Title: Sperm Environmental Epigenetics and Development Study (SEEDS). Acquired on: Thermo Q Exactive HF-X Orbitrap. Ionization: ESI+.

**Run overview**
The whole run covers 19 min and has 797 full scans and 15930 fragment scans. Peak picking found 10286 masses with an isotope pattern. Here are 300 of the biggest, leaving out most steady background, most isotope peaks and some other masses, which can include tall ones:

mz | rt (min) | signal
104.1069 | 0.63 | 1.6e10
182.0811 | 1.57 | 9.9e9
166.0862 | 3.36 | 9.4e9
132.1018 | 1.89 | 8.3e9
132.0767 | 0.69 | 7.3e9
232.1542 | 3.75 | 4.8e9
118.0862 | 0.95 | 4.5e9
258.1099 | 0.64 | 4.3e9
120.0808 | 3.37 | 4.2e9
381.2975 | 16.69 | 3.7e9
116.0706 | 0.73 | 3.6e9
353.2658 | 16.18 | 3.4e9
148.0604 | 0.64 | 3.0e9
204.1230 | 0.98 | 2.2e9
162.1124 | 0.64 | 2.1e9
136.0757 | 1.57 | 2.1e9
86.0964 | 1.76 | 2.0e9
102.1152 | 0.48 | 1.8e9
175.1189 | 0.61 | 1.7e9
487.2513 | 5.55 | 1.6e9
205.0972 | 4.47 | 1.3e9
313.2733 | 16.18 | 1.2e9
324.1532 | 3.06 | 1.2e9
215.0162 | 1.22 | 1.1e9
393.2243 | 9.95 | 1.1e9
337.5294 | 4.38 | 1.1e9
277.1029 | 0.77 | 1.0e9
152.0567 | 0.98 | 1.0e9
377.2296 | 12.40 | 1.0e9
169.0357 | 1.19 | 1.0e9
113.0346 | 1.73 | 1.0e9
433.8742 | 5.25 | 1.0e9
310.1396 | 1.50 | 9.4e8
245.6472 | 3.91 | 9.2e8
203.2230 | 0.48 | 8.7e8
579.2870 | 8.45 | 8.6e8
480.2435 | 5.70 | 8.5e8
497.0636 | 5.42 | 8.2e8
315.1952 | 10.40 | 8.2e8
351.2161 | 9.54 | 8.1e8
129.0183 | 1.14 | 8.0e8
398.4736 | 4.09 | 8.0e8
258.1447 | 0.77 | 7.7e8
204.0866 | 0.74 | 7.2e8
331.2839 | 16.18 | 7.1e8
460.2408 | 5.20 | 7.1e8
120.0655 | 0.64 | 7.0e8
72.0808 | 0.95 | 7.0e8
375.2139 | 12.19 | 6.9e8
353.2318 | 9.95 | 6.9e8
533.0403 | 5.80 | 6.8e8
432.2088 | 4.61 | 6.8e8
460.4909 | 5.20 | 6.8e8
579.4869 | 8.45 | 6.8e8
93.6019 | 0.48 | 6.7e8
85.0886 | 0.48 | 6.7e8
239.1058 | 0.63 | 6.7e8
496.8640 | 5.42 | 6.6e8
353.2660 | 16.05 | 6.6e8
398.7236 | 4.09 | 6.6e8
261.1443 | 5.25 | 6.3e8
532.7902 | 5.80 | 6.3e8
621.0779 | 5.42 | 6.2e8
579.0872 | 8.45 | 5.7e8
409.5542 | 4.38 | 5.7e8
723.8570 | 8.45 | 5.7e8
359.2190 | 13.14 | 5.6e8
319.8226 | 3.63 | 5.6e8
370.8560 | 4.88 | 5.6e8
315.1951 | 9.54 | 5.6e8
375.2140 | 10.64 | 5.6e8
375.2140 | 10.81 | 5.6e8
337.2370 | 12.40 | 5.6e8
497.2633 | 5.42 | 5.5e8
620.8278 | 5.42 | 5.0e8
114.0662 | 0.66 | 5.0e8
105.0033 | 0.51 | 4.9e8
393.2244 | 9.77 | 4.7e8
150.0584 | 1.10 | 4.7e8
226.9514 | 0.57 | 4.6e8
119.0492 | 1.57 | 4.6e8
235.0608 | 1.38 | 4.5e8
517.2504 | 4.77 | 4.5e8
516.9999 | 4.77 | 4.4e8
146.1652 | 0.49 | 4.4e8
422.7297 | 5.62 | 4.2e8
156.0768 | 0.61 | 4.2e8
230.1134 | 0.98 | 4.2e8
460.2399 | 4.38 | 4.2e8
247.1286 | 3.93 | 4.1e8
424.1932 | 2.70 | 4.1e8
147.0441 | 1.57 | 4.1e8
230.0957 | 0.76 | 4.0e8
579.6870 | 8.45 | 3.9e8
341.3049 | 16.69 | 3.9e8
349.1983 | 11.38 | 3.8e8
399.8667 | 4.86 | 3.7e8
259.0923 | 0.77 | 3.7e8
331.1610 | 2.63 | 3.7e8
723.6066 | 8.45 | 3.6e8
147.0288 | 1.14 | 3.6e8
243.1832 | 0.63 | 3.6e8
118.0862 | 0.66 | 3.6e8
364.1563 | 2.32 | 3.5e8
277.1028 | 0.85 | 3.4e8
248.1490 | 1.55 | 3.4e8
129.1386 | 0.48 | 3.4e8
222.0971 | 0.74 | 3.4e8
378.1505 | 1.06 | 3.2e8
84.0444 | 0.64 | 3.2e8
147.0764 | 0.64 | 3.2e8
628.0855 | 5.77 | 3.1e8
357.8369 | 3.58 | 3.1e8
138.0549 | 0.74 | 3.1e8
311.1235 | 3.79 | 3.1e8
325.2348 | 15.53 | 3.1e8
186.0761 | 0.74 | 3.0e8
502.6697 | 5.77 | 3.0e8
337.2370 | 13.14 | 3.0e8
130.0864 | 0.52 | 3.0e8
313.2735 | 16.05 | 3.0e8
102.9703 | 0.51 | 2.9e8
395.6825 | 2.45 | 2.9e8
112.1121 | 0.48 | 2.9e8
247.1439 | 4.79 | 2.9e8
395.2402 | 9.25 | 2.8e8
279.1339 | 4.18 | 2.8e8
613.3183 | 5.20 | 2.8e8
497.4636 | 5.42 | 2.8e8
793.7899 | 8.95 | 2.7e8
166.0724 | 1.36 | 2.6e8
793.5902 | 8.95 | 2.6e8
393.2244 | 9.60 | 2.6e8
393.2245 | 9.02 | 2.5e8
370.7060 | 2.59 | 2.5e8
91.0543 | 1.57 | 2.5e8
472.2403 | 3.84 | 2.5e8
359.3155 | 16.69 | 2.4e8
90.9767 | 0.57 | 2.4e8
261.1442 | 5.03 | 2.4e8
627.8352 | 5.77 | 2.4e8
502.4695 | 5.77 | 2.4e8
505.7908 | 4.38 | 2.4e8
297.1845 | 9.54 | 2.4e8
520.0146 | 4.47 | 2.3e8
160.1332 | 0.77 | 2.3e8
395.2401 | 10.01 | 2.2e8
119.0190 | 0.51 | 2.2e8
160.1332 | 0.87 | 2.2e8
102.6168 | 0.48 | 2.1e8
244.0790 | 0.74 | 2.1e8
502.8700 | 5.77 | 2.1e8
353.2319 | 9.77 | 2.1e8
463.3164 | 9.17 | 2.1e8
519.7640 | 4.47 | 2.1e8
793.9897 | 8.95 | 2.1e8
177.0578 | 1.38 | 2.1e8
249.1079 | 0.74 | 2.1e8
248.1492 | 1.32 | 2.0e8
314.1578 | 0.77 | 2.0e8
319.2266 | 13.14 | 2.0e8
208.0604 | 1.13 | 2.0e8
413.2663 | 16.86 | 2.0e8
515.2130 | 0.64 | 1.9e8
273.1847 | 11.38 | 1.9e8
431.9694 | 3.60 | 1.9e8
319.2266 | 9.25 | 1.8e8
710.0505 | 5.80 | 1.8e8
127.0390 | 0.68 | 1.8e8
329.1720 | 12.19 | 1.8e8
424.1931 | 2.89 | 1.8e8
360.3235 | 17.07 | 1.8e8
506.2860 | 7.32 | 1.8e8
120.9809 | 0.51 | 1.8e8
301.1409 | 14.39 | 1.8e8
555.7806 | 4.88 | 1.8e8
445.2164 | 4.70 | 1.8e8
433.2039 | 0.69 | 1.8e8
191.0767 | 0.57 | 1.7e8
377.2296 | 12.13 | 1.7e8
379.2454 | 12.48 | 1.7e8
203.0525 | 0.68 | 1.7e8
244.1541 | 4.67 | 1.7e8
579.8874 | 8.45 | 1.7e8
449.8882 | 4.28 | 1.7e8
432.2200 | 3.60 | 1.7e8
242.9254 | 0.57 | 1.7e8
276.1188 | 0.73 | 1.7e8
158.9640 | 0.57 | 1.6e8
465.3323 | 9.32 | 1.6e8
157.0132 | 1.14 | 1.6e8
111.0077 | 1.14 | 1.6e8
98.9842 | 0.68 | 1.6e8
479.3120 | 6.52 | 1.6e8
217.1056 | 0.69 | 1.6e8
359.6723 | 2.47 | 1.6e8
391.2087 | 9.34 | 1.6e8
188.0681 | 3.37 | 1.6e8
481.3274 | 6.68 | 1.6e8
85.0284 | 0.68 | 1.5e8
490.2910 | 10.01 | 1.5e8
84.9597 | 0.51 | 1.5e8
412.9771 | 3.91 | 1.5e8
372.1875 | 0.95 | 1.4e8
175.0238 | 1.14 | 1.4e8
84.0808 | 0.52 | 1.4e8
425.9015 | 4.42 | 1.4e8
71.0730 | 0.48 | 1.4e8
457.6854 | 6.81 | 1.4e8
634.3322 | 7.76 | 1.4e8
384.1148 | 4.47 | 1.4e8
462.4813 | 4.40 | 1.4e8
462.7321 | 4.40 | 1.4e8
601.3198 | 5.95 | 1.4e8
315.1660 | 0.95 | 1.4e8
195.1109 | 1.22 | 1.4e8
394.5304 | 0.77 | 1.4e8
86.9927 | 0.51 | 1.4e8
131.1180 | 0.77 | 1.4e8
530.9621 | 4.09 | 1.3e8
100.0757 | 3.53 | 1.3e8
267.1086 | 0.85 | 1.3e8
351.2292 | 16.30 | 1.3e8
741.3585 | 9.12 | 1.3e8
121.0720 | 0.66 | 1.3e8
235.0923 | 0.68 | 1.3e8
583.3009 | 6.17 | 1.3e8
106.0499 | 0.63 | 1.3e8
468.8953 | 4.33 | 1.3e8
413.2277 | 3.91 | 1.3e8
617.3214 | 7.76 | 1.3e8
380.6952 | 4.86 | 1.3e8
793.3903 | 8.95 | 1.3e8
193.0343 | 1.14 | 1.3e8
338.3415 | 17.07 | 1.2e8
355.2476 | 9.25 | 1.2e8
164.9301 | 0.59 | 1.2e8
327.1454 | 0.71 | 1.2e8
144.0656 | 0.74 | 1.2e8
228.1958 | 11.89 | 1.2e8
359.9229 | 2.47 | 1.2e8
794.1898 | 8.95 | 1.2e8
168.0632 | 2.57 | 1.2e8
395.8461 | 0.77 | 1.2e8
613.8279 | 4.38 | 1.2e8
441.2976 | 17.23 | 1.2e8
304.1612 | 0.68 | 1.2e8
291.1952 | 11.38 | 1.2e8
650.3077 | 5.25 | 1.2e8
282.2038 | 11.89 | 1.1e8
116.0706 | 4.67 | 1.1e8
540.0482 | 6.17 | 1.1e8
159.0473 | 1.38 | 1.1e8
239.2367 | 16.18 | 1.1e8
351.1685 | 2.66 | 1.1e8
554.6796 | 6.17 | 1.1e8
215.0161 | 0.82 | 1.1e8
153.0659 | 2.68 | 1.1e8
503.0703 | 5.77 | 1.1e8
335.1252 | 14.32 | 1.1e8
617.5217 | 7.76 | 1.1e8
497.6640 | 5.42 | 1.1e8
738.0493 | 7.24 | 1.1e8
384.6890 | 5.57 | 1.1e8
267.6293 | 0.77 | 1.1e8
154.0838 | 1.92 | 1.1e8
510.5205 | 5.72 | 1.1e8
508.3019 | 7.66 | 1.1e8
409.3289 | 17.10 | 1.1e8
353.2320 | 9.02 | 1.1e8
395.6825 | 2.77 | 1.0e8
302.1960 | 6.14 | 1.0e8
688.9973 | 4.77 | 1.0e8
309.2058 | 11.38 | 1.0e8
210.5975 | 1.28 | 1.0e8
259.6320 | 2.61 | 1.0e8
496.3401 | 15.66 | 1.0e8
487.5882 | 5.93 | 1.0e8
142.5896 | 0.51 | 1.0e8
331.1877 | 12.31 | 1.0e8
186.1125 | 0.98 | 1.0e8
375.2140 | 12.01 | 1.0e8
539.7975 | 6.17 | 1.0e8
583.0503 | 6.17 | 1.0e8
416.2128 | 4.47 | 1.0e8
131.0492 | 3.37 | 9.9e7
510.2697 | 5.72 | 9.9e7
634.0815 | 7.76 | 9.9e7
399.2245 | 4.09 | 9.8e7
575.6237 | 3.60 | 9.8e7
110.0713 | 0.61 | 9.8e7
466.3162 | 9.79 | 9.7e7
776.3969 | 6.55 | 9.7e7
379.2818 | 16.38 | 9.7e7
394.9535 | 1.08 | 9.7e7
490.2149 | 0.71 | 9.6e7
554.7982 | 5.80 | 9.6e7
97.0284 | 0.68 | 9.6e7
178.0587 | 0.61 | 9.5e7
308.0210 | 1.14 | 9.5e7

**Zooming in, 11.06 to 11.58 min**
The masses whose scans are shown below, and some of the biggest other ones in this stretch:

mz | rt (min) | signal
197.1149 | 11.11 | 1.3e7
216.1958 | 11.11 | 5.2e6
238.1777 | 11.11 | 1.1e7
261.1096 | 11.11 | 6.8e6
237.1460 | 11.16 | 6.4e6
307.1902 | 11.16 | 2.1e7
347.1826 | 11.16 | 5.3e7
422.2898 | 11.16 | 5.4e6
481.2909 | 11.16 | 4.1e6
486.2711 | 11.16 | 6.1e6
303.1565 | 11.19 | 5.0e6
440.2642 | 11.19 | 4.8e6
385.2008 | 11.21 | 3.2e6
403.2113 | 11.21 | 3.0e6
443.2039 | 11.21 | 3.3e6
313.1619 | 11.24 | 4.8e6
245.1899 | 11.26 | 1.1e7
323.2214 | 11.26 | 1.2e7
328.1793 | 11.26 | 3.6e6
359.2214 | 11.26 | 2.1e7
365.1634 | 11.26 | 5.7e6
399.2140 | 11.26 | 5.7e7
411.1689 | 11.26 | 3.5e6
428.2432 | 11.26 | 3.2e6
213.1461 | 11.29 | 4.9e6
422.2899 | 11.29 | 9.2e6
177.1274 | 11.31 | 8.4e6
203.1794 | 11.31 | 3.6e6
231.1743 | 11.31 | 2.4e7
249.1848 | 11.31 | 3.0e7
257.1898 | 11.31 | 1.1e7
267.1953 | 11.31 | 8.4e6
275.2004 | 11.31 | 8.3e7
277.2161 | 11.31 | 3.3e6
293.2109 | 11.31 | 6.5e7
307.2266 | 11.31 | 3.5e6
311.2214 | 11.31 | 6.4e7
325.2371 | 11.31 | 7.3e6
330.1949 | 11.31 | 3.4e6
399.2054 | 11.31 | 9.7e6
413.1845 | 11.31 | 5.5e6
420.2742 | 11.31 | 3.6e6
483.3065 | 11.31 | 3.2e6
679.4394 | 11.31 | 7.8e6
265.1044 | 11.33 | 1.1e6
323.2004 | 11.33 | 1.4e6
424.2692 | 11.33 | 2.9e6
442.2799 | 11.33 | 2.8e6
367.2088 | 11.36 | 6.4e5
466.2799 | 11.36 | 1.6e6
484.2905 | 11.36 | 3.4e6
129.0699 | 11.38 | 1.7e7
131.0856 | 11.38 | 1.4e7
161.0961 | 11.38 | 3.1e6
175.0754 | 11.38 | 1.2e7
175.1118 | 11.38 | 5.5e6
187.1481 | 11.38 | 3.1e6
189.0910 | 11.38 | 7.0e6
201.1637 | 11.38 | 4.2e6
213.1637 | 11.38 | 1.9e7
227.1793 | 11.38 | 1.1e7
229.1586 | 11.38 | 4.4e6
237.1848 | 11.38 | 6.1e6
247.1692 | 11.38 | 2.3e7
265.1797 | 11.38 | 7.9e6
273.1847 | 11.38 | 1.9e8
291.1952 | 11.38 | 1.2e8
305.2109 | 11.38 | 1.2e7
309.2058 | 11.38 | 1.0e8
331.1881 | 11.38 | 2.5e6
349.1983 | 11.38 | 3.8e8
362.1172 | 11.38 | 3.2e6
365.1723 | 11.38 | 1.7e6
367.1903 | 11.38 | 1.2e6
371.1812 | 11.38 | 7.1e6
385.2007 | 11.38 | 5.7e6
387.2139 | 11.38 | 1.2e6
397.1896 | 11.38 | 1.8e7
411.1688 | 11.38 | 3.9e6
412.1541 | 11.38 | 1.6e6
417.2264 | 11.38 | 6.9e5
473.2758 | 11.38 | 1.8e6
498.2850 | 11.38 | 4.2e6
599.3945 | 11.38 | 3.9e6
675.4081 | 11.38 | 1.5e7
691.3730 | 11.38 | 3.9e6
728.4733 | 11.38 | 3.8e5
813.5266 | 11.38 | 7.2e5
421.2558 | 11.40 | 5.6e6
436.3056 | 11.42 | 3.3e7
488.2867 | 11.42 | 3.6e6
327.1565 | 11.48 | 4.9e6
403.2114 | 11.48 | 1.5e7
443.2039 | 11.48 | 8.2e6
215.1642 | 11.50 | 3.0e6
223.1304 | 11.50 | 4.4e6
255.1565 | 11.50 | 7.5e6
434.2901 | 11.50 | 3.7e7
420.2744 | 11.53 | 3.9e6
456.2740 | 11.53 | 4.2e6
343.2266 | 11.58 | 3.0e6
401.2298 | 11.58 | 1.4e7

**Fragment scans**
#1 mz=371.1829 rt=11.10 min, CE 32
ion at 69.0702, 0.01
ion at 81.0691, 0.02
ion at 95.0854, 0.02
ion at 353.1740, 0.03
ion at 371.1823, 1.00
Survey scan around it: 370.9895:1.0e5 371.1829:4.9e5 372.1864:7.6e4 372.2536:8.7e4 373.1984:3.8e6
Ion formula C20H28NaO5+; adduct and structure open.
Annotated peaks:
  69.0702: C5H9+
  81.0691: C6H9+
  95.0854: C7H11+
  371.1823: C20H28NaO5+ (precursor)

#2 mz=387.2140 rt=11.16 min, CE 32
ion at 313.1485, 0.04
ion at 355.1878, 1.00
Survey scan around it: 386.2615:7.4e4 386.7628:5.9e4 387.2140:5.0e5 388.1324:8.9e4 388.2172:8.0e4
Best ion formula, uncertain: C21H32NaO5+. A better scan would help confirm this.
Annotated peaks:
  355.1878: C20H28NaO4+ (CH4O lost)

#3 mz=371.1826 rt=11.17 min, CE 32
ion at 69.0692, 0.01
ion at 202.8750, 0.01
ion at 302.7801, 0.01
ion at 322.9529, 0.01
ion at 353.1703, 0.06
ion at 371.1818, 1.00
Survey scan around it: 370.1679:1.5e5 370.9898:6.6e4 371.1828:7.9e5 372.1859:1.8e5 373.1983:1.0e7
Ion formula C20H28NaO5+; adduct and structure open. A better scan would help confirm this.

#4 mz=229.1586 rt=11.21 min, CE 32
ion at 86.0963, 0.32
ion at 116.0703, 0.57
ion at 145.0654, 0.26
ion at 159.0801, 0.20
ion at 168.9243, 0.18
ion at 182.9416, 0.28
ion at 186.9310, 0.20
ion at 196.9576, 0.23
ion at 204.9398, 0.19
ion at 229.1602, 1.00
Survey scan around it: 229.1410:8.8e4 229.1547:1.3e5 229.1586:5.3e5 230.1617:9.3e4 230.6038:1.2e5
No annotation.

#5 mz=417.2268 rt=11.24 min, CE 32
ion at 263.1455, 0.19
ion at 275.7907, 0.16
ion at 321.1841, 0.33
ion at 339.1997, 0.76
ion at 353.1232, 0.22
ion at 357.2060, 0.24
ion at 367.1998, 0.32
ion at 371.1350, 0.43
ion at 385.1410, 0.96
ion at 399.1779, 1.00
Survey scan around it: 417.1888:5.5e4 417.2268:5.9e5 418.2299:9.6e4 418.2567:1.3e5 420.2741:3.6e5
Losses from the precursor: C2H4O2 to 357.2060.

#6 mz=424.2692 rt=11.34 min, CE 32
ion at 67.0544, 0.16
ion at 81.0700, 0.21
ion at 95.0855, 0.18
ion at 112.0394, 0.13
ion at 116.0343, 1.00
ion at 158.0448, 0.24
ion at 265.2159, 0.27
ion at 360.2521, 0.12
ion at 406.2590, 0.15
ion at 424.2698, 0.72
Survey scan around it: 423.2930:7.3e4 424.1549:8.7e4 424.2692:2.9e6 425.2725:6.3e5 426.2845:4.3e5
Ion formula C23H38NO6+; adduct and structure open.
Annotated peaks:
  67.0544: C5H7+
  81.0700: C6H9+
  95.0855: C7H11+
  112.0394: C5H6NO2+
  116.0343: C4H6NO3+
  158.0448: C6H8NO4+
  265.2159: C17H29O2+
  406.2590: C23H36NO5+ (H2O lost)
  424.2698: C23H38NO6+ (precursor)

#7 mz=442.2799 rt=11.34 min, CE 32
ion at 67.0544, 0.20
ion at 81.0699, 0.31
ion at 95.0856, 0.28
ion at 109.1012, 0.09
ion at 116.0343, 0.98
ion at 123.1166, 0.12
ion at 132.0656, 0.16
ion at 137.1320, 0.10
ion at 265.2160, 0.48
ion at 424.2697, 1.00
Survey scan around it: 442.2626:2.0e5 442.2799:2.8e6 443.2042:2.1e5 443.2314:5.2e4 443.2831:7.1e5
Ion formula C23H40NO7+; adduct and structure open.
Annotated peaks:
  67.0544: C5H7+
  81.0699: C6H9+
  95.0856: C7H11+
  109.1012: C8H13+
  116.0343: C4H6NO3+
  123.1166: C9H15+
  132.0656: C5H10NO3+
  137.1320: C10H17+
  265.2160: C17H29O2+
  424.2697: C23H38NO6+ (H2O lost)

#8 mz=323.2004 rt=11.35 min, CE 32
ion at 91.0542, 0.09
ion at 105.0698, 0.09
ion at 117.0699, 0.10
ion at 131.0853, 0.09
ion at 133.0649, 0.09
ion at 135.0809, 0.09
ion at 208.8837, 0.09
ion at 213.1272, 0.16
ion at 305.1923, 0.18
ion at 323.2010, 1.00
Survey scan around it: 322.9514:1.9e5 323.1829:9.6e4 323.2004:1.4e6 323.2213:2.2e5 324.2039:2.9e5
Ion formula C22H27O2+; adduct and structure open.
Annotated peaks:
  91.0542: C7H7+
  105.0698: C8H9+
  117.0699: C9H9+
  131.0853: C10H11+
  133.0649: C9H9O+
  135.0809: C9H11O+
  213.1272: C15H17O+
  323.2010: C22H27O2+ (precursor)

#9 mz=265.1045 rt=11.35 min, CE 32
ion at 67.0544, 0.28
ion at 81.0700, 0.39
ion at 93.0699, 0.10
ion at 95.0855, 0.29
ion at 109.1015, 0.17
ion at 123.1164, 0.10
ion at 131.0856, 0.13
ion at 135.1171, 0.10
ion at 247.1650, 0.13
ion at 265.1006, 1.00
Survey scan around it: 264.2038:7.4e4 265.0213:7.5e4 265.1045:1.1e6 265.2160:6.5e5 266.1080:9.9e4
Low-mass fragments fit 135.1171 C10H15+, 123.1164 C9H15+, 109.1015 C8H13+, 95.0855 C7H11+, 93.0699 C7H9+, 81.0700 C6H9+, 67.0544 C5H7+. Tentative formulas, best first: C18H17S+, score 0.27.

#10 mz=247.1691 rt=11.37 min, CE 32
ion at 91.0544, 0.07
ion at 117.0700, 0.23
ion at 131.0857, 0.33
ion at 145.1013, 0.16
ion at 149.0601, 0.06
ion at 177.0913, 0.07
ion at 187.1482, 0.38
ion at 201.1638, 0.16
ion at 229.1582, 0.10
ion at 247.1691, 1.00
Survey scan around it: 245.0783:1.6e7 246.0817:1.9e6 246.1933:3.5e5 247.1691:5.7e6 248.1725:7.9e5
Ion formula C16H23O2+; adduct and structure open.
Annotated peaks:
  91.0544: C7H7+
  117.0700: C9H9+
  131.0857: C10H11+
  145.1013: C11H13+
  149.0601: C9H9O2+ (C7H14 lost)
  177.0913: C11H13O2+ (C5H10 lost)
  187.1482: C14H19+ (C2H4O2 lost)
  201.1638: C15H21+ (CH2O2 lost)
  229.1582: C16H21O+ (H2O lost)
  247.1691: C16H23O2+ (precursor)

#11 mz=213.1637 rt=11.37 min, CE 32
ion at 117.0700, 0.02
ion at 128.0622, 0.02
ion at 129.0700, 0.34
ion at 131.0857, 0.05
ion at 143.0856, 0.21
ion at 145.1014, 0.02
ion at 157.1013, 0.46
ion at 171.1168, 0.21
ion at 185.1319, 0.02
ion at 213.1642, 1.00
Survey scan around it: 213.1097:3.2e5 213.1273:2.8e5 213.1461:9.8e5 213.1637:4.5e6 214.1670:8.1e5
Ion formula C16H21+; adduct and structure open. A better scan would help confirm this.
Annotated peaks:
  129.0700: C10H9+ (C6H12 lost)
  131.0857: C10H11+ (C6H10 lost)
  143.0856: C11H11+ (C5H10 lost)
  157.1013: C12H13+ (C4H8 lost)
  171.1168: C13H15+ (C3H6 lost)
  185.1319: C14H17+ (C2H4 lost)
  213.1642: C16H21+ (precursor)

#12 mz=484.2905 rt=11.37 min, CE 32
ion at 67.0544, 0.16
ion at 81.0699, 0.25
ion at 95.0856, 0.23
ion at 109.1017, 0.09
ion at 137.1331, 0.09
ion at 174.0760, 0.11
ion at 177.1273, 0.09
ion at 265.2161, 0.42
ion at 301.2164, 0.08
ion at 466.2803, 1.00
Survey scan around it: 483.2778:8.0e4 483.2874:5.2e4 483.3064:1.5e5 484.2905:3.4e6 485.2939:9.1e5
Best ion formula, uncertain: C25H42NO8+.
Annotated peaks:
  67.0544: C5H7+
  81.0699: C6H9+
  95.0856: C7H11+
  109.1017: C8H13+
  137.1331: C10H17+
  174.0760: C7H12NO4+
  177.1273: C12H17O+
  265.2161: C17H29O2+
  301.2164: C20H29O2+
  466.2803: C25H40NO7+ (H2O lost)

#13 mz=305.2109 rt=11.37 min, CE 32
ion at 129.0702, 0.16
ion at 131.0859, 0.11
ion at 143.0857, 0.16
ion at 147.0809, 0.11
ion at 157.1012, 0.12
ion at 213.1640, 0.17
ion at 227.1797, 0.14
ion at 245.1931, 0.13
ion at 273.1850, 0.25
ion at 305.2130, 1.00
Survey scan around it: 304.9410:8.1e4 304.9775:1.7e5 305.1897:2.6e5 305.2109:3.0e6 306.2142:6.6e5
Ion formula C19H29O3+; adduct and structure open.
Annotated peaks:
  129.0702: C10H9+
  131.0859: C10H11+
  143.0857: C11H11+
  147.0809: C10H11O+
  157.1012: C12H13+
  213.1640: C16H21+ (C3H8O3 lost)
  227.1797: C17H23+ (C2H6O3 lost)
  273.1850: C18H25O2+ (CH4O lost)
  305.2130: C19H29O3+ (precursor)

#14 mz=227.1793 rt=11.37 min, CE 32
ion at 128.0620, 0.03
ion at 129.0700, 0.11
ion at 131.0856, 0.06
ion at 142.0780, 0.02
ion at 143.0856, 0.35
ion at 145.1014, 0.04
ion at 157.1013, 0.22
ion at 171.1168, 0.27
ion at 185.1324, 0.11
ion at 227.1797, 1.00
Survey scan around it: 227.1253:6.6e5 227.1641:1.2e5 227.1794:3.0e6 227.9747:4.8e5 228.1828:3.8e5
Comes out with scan 13, which has this ion among its fragments, so it may be a piece broken off in the ion source. Going by this scan only: Ion formula C17H23+; adduct and structure open.
Annotated peaks:
  129.0700: C10H9+ (C7H14 lost)
  131.0856: C10H11+ (C7H12 lost)
  143.0856: C11H11+ (C6H12 lost)
  145.1014: C11H13+ (C6H10 lost)
  157.1013: C12H13+ (C5H10 lost)
  171.1168: C13H15+ (C4H8 lost)
  185.1324: C14H17+ (C3H6 lost)
  227.1797: C17H23+ (precursor)

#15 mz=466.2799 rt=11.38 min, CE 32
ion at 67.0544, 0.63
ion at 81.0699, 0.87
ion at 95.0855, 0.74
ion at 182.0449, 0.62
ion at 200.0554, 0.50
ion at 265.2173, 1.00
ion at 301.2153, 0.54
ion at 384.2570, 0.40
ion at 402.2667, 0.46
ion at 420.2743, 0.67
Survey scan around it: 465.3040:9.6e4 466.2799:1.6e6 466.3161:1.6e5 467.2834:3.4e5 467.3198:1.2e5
Comes out with scan 12, which has this ion among its fragments, so it may be a piece broken off in the ion source. Going by this scan only: Best ion formula, uncertain: C25H40NO7+.
Annotated peaks:
  67.0544: C5H7+
  81.0699: C6H9+
  95.0855: C7H11+
  182.0449: C8H8NO4+
  200.0554: C8H10NO5+
  265.2173: C17H29O2+
  301.2153: C20H29O2+
  420.2743: C24H38NO5+ (CH2O2 lost)

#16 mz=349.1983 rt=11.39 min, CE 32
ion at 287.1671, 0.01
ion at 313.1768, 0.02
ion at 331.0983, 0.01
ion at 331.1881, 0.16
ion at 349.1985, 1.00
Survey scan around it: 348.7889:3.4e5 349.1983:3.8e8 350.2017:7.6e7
Best ion formula, uncertain: C18H30NaO5+.
Annotated peaks:
  331.1881: C18H28NaO4+ (H2O lost)
  349.1985: C18H30NaO5+ (precursor)

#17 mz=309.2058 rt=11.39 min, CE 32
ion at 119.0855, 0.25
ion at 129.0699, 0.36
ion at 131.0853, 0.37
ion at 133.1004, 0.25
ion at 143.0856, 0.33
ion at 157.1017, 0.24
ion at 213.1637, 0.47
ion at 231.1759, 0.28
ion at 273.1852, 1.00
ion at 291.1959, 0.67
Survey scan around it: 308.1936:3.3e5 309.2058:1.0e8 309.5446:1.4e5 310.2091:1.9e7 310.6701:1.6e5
[M+H-H2O]+ of C18H30O5; probably 2,3-dinor-15-F2t-IsoP, CCCCCC(O)C=CC1C(O)CC(O)C1CC=CCC(=O)O or a near isomer.
Ranked candidates for C18H30O5 [M+H-H2O]+:
  2,3-dinor-15-F2t-IsoP, CCCCCC(O)C=CC1C(O)CC(O)C1CC=CCC(=O)O 0.47
  other 0.53
Annotated peaks:
  119.0855: C9H11+
  129.0699: C10H9+
  131.0853: C10H11+
  133.1004: C10H13+
  143.0856: C11H11+
  157.1017: C12H13+
  213.1637: C16H21+
  273.1852: C18H25O2+ (2 H2O lost)
  291.1959: C18H27O3+ (H2O lost)

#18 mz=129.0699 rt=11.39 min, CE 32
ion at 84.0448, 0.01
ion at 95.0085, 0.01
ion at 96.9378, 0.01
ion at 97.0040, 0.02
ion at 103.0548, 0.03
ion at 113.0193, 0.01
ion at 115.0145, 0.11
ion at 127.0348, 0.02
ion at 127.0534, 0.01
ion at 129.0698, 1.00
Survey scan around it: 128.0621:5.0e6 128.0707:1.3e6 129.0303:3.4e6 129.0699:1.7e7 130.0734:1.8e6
Ion formula C10H9+; adduct and structure open. Possibly formed in the source.

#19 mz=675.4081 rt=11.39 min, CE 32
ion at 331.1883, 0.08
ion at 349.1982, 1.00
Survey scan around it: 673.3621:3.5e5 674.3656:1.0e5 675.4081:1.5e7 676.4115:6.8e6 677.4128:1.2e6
Elutes with scan 17, and the two masses fit one molecule, C18H30O5, as [M+H-H2O]+ there and [2M+Na]+ here. The ion is then C36H60NaO10+.
Annotated peaks:
  331.1883: C18H28NaO4+
  349.1982: C18H30NaO5+

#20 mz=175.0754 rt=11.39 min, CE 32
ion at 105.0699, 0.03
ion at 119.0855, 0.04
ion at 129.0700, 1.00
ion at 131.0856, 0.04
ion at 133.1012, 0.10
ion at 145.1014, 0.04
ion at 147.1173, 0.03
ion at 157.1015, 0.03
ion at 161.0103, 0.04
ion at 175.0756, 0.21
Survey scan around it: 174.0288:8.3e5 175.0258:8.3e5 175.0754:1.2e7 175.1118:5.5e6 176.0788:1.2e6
Ion formula C11H11O2+; adduct and structure open.
Annotated peaks:
  129.0700: C10H9+ (CH2O2 lost)
  175.0756: C11H11O2+ (precursor)

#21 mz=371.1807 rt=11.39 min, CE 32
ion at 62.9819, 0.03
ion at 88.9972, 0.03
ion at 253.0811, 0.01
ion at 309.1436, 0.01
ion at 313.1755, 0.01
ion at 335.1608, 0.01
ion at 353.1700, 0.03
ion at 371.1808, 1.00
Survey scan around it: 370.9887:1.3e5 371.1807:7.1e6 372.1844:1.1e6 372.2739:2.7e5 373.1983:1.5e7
Elutes with scan 16, and together they fit one molecule, C18H30O5, as [M+Na]+ there and [M+2Na-H]+ here. From this scan alone: Losses from the precursor: H2O to 353.1700, 2 H2O to 335.1608.

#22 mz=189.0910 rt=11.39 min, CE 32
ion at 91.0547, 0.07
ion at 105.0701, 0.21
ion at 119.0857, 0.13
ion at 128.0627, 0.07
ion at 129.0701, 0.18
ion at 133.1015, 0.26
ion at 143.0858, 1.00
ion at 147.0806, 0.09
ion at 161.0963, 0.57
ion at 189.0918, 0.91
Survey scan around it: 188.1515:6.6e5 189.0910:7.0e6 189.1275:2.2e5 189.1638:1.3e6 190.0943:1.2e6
Ion formula C12H13O2+; adduct and structure open.
Annotated peaks:
  91.0547: C7H7+ (C5H6O2 lost)
  105.0701: C8H9+ (C4H4O2 lost)
  119.0857: C9H11+ (C3H2O2 lost)
  129.0701: C10H9+ (C2H4O2 lost)
  133.1015: C10H13+ (C2O2 lost)
  143.0858: C11H11+ (CH2O2 lost)
  147.0806: C10H11O+ (C2H2O lost)
  161.0963: C11H13O+ (CO lost)
  189.0918: C12H13O2+ (precursor)

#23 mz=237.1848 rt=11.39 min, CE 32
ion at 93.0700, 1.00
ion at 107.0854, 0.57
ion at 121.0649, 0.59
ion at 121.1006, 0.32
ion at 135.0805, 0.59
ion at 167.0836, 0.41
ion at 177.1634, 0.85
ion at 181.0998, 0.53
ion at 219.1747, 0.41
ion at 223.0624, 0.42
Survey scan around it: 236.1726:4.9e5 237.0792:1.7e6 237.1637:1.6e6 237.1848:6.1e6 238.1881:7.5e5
Ion formula C15H25O2+; adduct and structure open.
Annotated peaks:
  93.0700: C7H9+
  107.0854: C8H11+
  121.0649: C8H9O+
  121.1006: C9H13+
  135.0805: C9H11O+
  177.1634: C13H21+ (C2H4O2 lost)
  219.1747: C15H23O+ (H2O lost)

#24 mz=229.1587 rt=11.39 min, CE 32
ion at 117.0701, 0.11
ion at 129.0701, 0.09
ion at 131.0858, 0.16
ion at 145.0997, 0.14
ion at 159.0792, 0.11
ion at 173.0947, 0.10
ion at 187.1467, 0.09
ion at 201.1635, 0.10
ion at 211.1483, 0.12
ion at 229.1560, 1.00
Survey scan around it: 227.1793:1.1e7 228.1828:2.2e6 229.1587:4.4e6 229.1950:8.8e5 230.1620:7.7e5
Losses from the precursor: H2O to 211.1483, CO to 201.1635. Low-mass fragments fit 131.0858 C10H11+, 129.0701 C10H9+, 117.0701 C9H9+.

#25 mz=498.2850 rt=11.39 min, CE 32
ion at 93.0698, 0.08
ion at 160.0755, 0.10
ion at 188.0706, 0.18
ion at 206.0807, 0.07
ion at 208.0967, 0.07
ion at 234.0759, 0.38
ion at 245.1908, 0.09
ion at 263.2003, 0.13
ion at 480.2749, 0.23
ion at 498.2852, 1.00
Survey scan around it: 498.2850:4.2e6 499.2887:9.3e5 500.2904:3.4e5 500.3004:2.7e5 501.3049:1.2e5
Best ion formula, uncertain: C29H40NO6+.
Annotated peaks:
  93.0698: C7H9+
  160.0755: C10H10NO+
  188.0706: C11H10NO2+
  206.0807: C11H12NO3+
  208.0967: C11H14NO3+
  234.0759: C12H12NO4+
  245.1908: C17H25O+
  263.2003: C17H27O2+
  480.2749: C29H38NO5+ (H2O lost)
  498.2852: C29H40NO6+ (precursor)

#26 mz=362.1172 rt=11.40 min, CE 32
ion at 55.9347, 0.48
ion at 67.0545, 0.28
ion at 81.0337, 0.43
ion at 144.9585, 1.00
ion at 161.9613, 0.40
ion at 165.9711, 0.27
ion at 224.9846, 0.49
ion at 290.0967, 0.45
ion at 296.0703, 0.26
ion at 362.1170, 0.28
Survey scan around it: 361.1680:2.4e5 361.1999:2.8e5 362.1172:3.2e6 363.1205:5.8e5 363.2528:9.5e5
Probably not a sample metabolite as such: iron adduct ion, FeC18H26O4+.

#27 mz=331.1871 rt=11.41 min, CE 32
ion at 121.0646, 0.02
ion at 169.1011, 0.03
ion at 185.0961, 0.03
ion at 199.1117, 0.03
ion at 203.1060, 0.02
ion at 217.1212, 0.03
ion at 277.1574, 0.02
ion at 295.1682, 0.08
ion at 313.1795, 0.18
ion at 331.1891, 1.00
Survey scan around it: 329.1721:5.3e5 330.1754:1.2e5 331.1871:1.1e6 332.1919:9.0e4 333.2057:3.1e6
Comes out with scan 16, which has this ion among its fragments, so it may be a piece formed before the scan. Going by this scan only: Ion formula C18H28NaO4+; adduct and structure open. Another ion of the same compound would help confirm this.

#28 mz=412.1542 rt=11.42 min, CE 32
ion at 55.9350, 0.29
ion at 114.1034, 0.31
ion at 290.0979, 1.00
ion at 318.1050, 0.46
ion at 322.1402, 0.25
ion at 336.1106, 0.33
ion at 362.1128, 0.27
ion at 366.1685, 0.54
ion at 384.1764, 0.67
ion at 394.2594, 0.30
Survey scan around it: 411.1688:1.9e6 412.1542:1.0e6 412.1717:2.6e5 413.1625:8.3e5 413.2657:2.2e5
Unassigned.

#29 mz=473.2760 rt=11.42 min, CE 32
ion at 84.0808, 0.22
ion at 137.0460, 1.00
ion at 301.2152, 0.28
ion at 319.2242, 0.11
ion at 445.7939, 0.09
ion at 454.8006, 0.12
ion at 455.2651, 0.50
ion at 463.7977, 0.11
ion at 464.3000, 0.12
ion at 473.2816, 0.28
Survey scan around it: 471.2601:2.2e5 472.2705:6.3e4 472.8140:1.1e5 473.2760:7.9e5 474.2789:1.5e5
Losses from the precursor: H2O to 455.2651. Low-mass fragments fit 137.0460 C5H5N4O+, 84.0808 C5H10N+. Often a marker: 84.0808 (lysine or pipecolate immonium); isomers are possible.

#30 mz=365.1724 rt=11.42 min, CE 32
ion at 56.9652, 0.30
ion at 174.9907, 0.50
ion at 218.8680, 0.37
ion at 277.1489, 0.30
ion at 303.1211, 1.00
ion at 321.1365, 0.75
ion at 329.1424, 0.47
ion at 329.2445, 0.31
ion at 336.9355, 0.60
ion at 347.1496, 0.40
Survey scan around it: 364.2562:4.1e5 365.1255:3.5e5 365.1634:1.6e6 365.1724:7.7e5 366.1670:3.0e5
Appears at about the same time as scan 16, and together they fit one molecule, C18H30O5, as [M+Na]+ there and [M+K]+ here. From this scan alone: Ion formula C21H26NaO4+; adduct and structure open. Another ion of the same compound would help confirm this. Much of the strong signal is not assigned to this ion. The spectrum may be mixed.

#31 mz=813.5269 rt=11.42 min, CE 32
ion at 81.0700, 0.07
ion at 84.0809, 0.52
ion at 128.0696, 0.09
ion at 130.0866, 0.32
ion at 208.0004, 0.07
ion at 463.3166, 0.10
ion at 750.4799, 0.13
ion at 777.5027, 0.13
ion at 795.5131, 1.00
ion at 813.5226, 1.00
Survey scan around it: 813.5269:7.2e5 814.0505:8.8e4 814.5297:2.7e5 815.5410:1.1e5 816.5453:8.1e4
Best ion formula, uncertain: C46H73N2O10+.
Annotated peaks:
  81.0700: C6H9+
  84.0809: C5H10N+
  130.0866: C6H12NO2+
  463.3166: C26H43N2O5+
  750.4799: C44H66N2O8+•
  777.5027: C46H69N2O8+ (2 H2O lost)
  795.5131: C46H71N2O9+ (H2O lost)
  813.5226: C46H73N2O10+ (precursor)

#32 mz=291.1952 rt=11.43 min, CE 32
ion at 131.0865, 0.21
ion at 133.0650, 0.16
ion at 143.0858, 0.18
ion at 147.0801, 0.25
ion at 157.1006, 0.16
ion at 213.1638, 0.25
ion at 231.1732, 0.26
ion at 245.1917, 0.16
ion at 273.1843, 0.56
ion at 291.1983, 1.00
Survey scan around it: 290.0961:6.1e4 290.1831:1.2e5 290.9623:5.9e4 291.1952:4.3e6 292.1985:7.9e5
Appears at about the same time as scan 17, and together they fit one molecule, C18H30O5, as [M+H-H2O]+ there and [M+H-2H2O]+ here. From this scan alone: Losses from the precursor: H2O to 273.1843, C2H4O2 to 231.1732. Low-mass fragments fit 143.0858 C11H11+.

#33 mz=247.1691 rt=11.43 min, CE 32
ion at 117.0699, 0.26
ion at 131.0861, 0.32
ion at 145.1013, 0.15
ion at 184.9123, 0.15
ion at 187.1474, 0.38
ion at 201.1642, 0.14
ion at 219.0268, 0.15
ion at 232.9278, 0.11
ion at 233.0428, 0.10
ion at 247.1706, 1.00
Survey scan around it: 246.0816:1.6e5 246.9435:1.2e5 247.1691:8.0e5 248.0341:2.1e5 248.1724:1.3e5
Ion formula C16H23O2+; adduct and structure open.
Annotated peaks:
  117.0699: C9H9+
  131.0861: C10H11+
  145.1013: C11H13+
  187.1474: C14H19+ (C2H4O2 lost)
  201.1642: C15H21+ (CH2O2 lost)
  247.1706: C16H23O2+ (precursor)

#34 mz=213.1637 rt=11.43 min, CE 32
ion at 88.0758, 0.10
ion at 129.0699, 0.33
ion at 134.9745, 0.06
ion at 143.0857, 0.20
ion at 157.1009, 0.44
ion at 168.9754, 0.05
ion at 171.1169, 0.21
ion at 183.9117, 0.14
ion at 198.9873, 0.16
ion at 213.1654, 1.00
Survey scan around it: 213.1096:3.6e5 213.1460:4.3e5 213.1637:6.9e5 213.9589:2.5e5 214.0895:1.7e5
Elutes with scan 17, which has this ion among its fragments, so it may be a piece formed before the scan. Going by this scan only: Ion formula C16H21+; adduct and structure open. Possibly formed in the source.
Annotated peaks:
  129.0699: C10H9+ (C6H12 lost)
  143.0857: C11H11+ (C5H10 lost)
  157.1009: C12H13+ (C4H8 lost)
  171.1169: C13H15+ (C3H6 lost)
  213.1654: C16H21+ (precursor)

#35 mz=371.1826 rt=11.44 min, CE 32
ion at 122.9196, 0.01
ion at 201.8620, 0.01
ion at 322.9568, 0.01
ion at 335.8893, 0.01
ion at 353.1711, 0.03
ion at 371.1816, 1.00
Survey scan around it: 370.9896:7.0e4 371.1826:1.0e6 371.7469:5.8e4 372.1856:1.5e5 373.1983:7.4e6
Elutes with scan 16, and together they fit one molecule, C18H30O5, as [M+Na]+ there and [M+2Na-H]+ here. From this scan alone: Best ion formula, uncertain: C20H28NaO5+. A better scan would help confirm this.

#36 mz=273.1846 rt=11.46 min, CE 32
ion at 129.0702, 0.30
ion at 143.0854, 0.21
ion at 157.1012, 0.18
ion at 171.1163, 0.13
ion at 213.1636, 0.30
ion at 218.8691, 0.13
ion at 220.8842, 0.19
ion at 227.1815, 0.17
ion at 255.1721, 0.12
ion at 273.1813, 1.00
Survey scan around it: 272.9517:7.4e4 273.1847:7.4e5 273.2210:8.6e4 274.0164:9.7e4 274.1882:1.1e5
Appears at about the same time as scan 17, which has this ion among its fragments, so it may be a piece broken off in the ion source. Without that clue: Losses from the precursor: C2H4O2 to 213.1636. Tentative formulas, best first: C18H25O2+, score 0.88. Under C18H25O2+: fragment formulas: 213.1636 C16H21+, 171.1163 C13H15+, 157.1012 C12H13+, 143.0854 C11H11+, 129.0702 C10H9+.

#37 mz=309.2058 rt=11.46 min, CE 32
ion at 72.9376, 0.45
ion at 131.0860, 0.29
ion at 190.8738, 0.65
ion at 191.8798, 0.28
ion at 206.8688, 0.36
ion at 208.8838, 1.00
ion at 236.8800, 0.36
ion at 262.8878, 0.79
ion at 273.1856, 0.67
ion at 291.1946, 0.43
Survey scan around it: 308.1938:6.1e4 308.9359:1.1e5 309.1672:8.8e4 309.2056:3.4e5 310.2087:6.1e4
Losses from the precursor: H2O to 291.1946, 2 H2O to 273.1856. Low-mass fragments fit 131.0860 C10H11+.

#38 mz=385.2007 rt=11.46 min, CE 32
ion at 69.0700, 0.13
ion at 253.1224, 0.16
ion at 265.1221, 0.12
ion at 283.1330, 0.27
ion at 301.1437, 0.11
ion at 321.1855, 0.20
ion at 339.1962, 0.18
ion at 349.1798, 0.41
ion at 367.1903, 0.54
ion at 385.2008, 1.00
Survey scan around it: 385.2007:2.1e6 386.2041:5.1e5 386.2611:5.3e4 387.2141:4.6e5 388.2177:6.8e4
Ion formula C23H29O5+; adduct and structure open.
Annotated peaks:
  69.0700: C5H9+
  253.1224: C17H17O2+
  265.1221: C18H17O2+
  283.1330: C18H19O3+
  301.1437: C18H21O4+ (C5H8O lost)
  321.1855: C22H25O2+ (CH2O2 + H2O lost)
  339.1962: C22H27O3+ (CH2O2 lost)
  349.1798: C23H25O3+ (2 H2O lost)
  367.1903: C23H27O4+ (H2O lost)
  385.2008: C23H29O5+ (precursor)

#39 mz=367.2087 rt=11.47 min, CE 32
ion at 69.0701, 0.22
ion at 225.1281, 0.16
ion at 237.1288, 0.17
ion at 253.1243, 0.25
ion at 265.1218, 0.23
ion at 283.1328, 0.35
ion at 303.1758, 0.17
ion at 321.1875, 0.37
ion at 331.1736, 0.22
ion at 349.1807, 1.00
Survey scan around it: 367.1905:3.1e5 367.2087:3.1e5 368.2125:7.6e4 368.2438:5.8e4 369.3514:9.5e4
Low-mass fragments fit 69.0701 C5H9+.

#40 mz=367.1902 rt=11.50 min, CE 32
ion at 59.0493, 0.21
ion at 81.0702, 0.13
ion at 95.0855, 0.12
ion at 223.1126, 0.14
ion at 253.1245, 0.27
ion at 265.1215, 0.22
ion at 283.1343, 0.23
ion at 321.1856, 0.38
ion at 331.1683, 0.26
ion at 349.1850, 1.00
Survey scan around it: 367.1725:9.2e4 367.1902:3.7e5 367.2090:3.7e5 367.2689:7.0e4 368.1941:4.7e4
Elutes with scan 38, whose fragments include this mass, so it may be a piece broken off in the ion source. Going by this scan only: Best ion formula, uncertain: C23H27O4+. The spectrum may be mixed.
Annotated peaks:
  59.0493: C3H7O+
  81.0702: C6H9+
  95.0855: C7H11+
  223.1126: C16H15O+
  265.1215: C18H17O2+
  321.1856: C22H25O2+ (CH2O2 lost)
  331.1683: C23H23O2+ (2 H2O lost)

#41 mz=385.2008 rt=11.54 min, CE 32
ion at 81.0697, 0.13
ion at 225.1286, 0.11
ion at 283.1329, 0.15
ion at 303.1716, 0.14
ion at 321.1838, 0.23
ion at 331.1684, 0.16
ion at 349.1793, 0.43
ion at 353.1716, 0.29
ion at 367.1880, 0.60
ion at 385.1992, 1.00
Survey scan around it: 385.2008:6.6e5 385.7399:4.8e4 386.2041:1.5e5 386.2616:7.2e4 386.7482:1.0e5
Ion formula C23H29O5+; adduct and structure open.

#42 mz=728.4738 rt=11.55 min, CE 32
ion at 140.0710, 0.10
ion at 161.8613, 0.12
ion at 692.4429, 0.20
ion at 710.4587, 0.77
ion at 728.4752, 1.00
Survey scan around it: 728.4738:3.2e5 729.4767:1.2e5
Best ion formula, uncertain: C42H66NO9+.

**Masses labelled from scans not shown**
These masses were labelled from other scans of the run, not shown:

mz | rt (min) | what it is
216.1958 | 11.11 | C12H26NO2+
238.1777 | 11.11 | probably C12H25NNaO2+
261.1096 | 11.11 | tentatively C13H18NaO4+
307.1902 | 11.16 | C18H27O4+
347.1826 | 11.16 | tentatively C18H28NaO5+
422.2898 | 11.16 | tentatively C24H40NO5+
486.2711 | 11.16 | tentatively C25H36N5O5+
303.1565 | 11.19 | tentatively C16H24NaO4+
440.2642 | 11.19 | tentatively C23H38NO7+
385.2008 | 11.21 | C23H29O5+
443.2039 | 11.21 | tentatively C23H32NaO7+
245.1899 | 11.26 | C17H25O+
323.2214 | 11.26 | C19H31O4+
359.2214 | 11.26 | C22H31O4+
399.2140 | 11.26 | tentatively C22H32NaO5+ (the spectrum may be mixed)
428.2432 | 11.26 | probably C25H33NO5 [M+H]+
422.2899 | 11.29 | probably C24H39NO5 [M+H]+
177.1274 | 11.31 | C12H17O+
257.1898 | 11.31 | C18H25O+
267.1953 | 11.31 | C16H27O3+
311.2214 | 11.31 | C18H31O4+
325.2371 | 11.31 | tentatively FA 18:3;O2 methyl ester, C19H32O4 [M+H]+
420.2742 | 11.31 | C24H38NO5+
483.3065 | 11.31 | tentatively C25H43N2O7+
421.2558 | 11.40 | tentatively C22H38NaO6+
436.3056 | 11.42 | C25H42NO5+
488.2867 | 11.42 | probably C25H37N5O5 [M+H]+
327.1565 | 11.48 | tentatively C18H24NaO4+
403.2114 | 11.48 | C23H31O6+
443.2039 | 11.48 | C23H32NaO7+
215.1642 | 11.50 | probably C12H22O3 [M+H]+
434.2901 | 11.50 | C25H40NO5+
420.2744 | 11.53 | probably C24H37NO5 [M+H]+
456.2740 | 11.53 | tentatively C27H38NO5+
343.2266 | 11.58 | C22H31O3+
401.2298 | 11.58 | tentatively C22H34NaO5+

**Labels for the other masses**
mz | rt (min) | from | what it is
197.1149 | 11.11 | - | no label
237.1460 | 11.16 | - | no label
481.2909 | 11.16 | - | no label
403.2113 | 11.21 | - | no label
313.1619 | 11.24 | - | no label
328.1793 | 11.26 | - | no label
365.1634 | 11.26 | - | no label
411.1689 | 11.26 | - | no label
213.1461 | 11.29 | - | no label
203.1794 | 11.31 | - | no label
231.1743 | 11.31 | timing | probably [M+H-2H2O]+ of the molecule that gives 267.1953 (C16H26O3)
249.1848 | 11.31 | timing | probably [M+H-H2O]+ of the molecule that gives 267.1953 (C16H26O3)
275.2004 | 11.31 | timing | probably [M+H-2H2O]+ of the molecule that gives 311.2214 (C18H30O4)
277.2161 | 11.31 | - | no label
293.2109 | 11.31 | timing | probably [M+H-H2O]+ of the molecule that gives 311.2214 (C18H30O4)
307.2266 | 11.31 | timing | probably [M+H-H2O]+ of the molecule that gives 325.2371 (tentatively FA 18:3;O2 methyl ester)
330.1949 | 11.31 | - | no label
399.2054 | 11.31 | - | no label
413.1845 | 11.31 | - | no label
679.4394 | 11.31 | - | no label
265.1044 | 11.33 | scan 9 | no label
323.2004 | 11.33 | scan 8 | C22H27O2+
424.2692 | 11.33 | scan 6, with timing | C23H38NO6+, probably an in-source fragment of the molecule that gives 442.2799 (C23H40NO7+)
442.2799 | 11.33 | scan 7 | C23H40NO7+
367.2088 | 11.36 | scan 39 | no label
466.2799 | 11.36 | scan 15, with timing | C25H40NO7+, probably an in-source fragment of the molecule that gives 484.2905 (tentatively C25H42NO8+)
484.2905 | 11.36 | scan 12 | tentatively C25H42NO8+
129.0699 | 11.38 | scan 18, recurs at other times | probably C10H9+ (perhaps background, or a peak's tail)
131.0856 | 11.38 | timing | probably an in-source fragment of the molecule that gives 309.2058 (likely 2,3-dinor-15-F2t-IsoP or an isomer)
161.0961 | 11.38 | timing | probably an in-source fragment of the molecule that gives 189.0910 (C12H13O2+)
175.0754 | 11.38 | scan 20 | C11H11O2+
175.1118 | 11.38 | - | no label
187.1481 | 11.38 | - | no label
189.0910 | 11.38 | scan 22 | C12H13O2+
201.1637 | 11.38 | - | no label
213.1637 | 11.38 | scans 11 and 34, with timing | C16H21+, probably an in-source fragment of the molecule that gives 309.2058 (likely 2,3-dinor-15-F2t-IsoP or an isomer)
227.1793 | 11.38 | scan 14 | C17H23+
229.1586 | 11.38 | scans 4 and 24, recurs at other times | no label (perhaps background, or a peak's tail)
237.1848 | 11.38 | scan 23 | C15H25O2+
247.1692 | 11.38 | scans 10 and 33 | C16H23O2+
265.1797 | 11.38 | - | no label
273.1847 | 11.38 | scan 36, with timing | probably an in-source fragment of the molecule that gives 309.2058 (likely 2,3-dinor-15-F2t-IsoP or an isomer)
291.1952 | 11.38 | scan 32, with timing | probably [M+H-2H2O]+ of the molecule that gives 309.2058 (likely 2,3-dinor-15-F2t-IsoP or an isomer)
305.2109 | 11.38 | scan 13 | C19H29O3+
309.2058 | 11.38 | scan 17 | likely 2,3-dinor-15-F2t-IsoP or an isomer, C18H30O5 [M+H-H2O]+
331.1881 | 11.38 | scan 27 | probably C18H28NaO4+
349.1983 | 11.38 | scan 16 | tentatively C18H30NaO5+
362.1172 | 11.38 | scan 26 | probably an iron adduct ion
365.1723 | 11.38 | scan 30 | probably C21H26NaO4+ (the spectrum may be mixed)
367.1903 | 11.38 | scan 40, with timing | C23H27O4+, probably an in-source fragment of the molecule that gives 385.2007 (C23H29O5+)
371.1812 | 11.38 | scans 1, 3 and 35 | C20H28NaO5+
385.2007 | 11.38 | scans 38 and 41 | C23H29O5+
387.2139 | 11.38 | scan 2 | tentatively C21H32NaO5+
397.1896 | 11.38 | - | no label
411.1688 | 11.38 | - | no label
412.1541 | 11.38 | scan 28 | no label
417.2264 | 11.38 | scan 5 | no label
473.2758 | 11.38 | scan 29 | no label
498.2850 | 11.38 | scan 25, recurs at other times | tentatively C29H40NO6+ (perhaps background, or a peak's tail)
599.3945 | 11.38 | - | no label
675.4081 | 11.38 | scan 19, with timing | probably [2M+Na]+ of the molecule that gives 309.2058 (likely 2,3-dinor-15-F2t-IsoP or an isomer)
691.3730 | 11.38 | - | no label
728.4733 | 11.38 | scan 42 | tentatively C42H66NO9+
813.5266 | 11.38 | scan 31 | tentatively C46H73N2O10+
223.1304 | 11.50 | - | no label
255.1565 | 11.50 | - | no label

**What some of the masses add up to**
- At 11.31 min, 2 masses probably come from one molecule, tentatively FA 18:3;O2 methyl ester (C19H32O4): 325.2371 [M+H]+ and 307.2266 [M+H-H2O]+.
- At 11.31 min, 3 masses probably come from one molecule, C18H30O4: 311.2214 [M+H]+, 293.2109 [M+H-H2O]+ and 275.2004 [M+H-2H2O]+.
- At 11.31 min, 3 masses probably come from one molecule, C16H26O3: 267.1953 [M+H]+, 249.1848 [M+H-H2O]+ and 231.1743 [M+H-2H2O]+.
- At 11.38 min, 6 masses probably come from one molecule, likely 2,3-dinor-15-F2t-IsoP or an isomer (C18H30O5): 309.2058 [M+H-H2O]+, 291.1952 [M+H-2H2O]+, 675.4081 [2M+Na]+, 131.0856 fragment, 213.1637 fragment and 273.1847 fragment.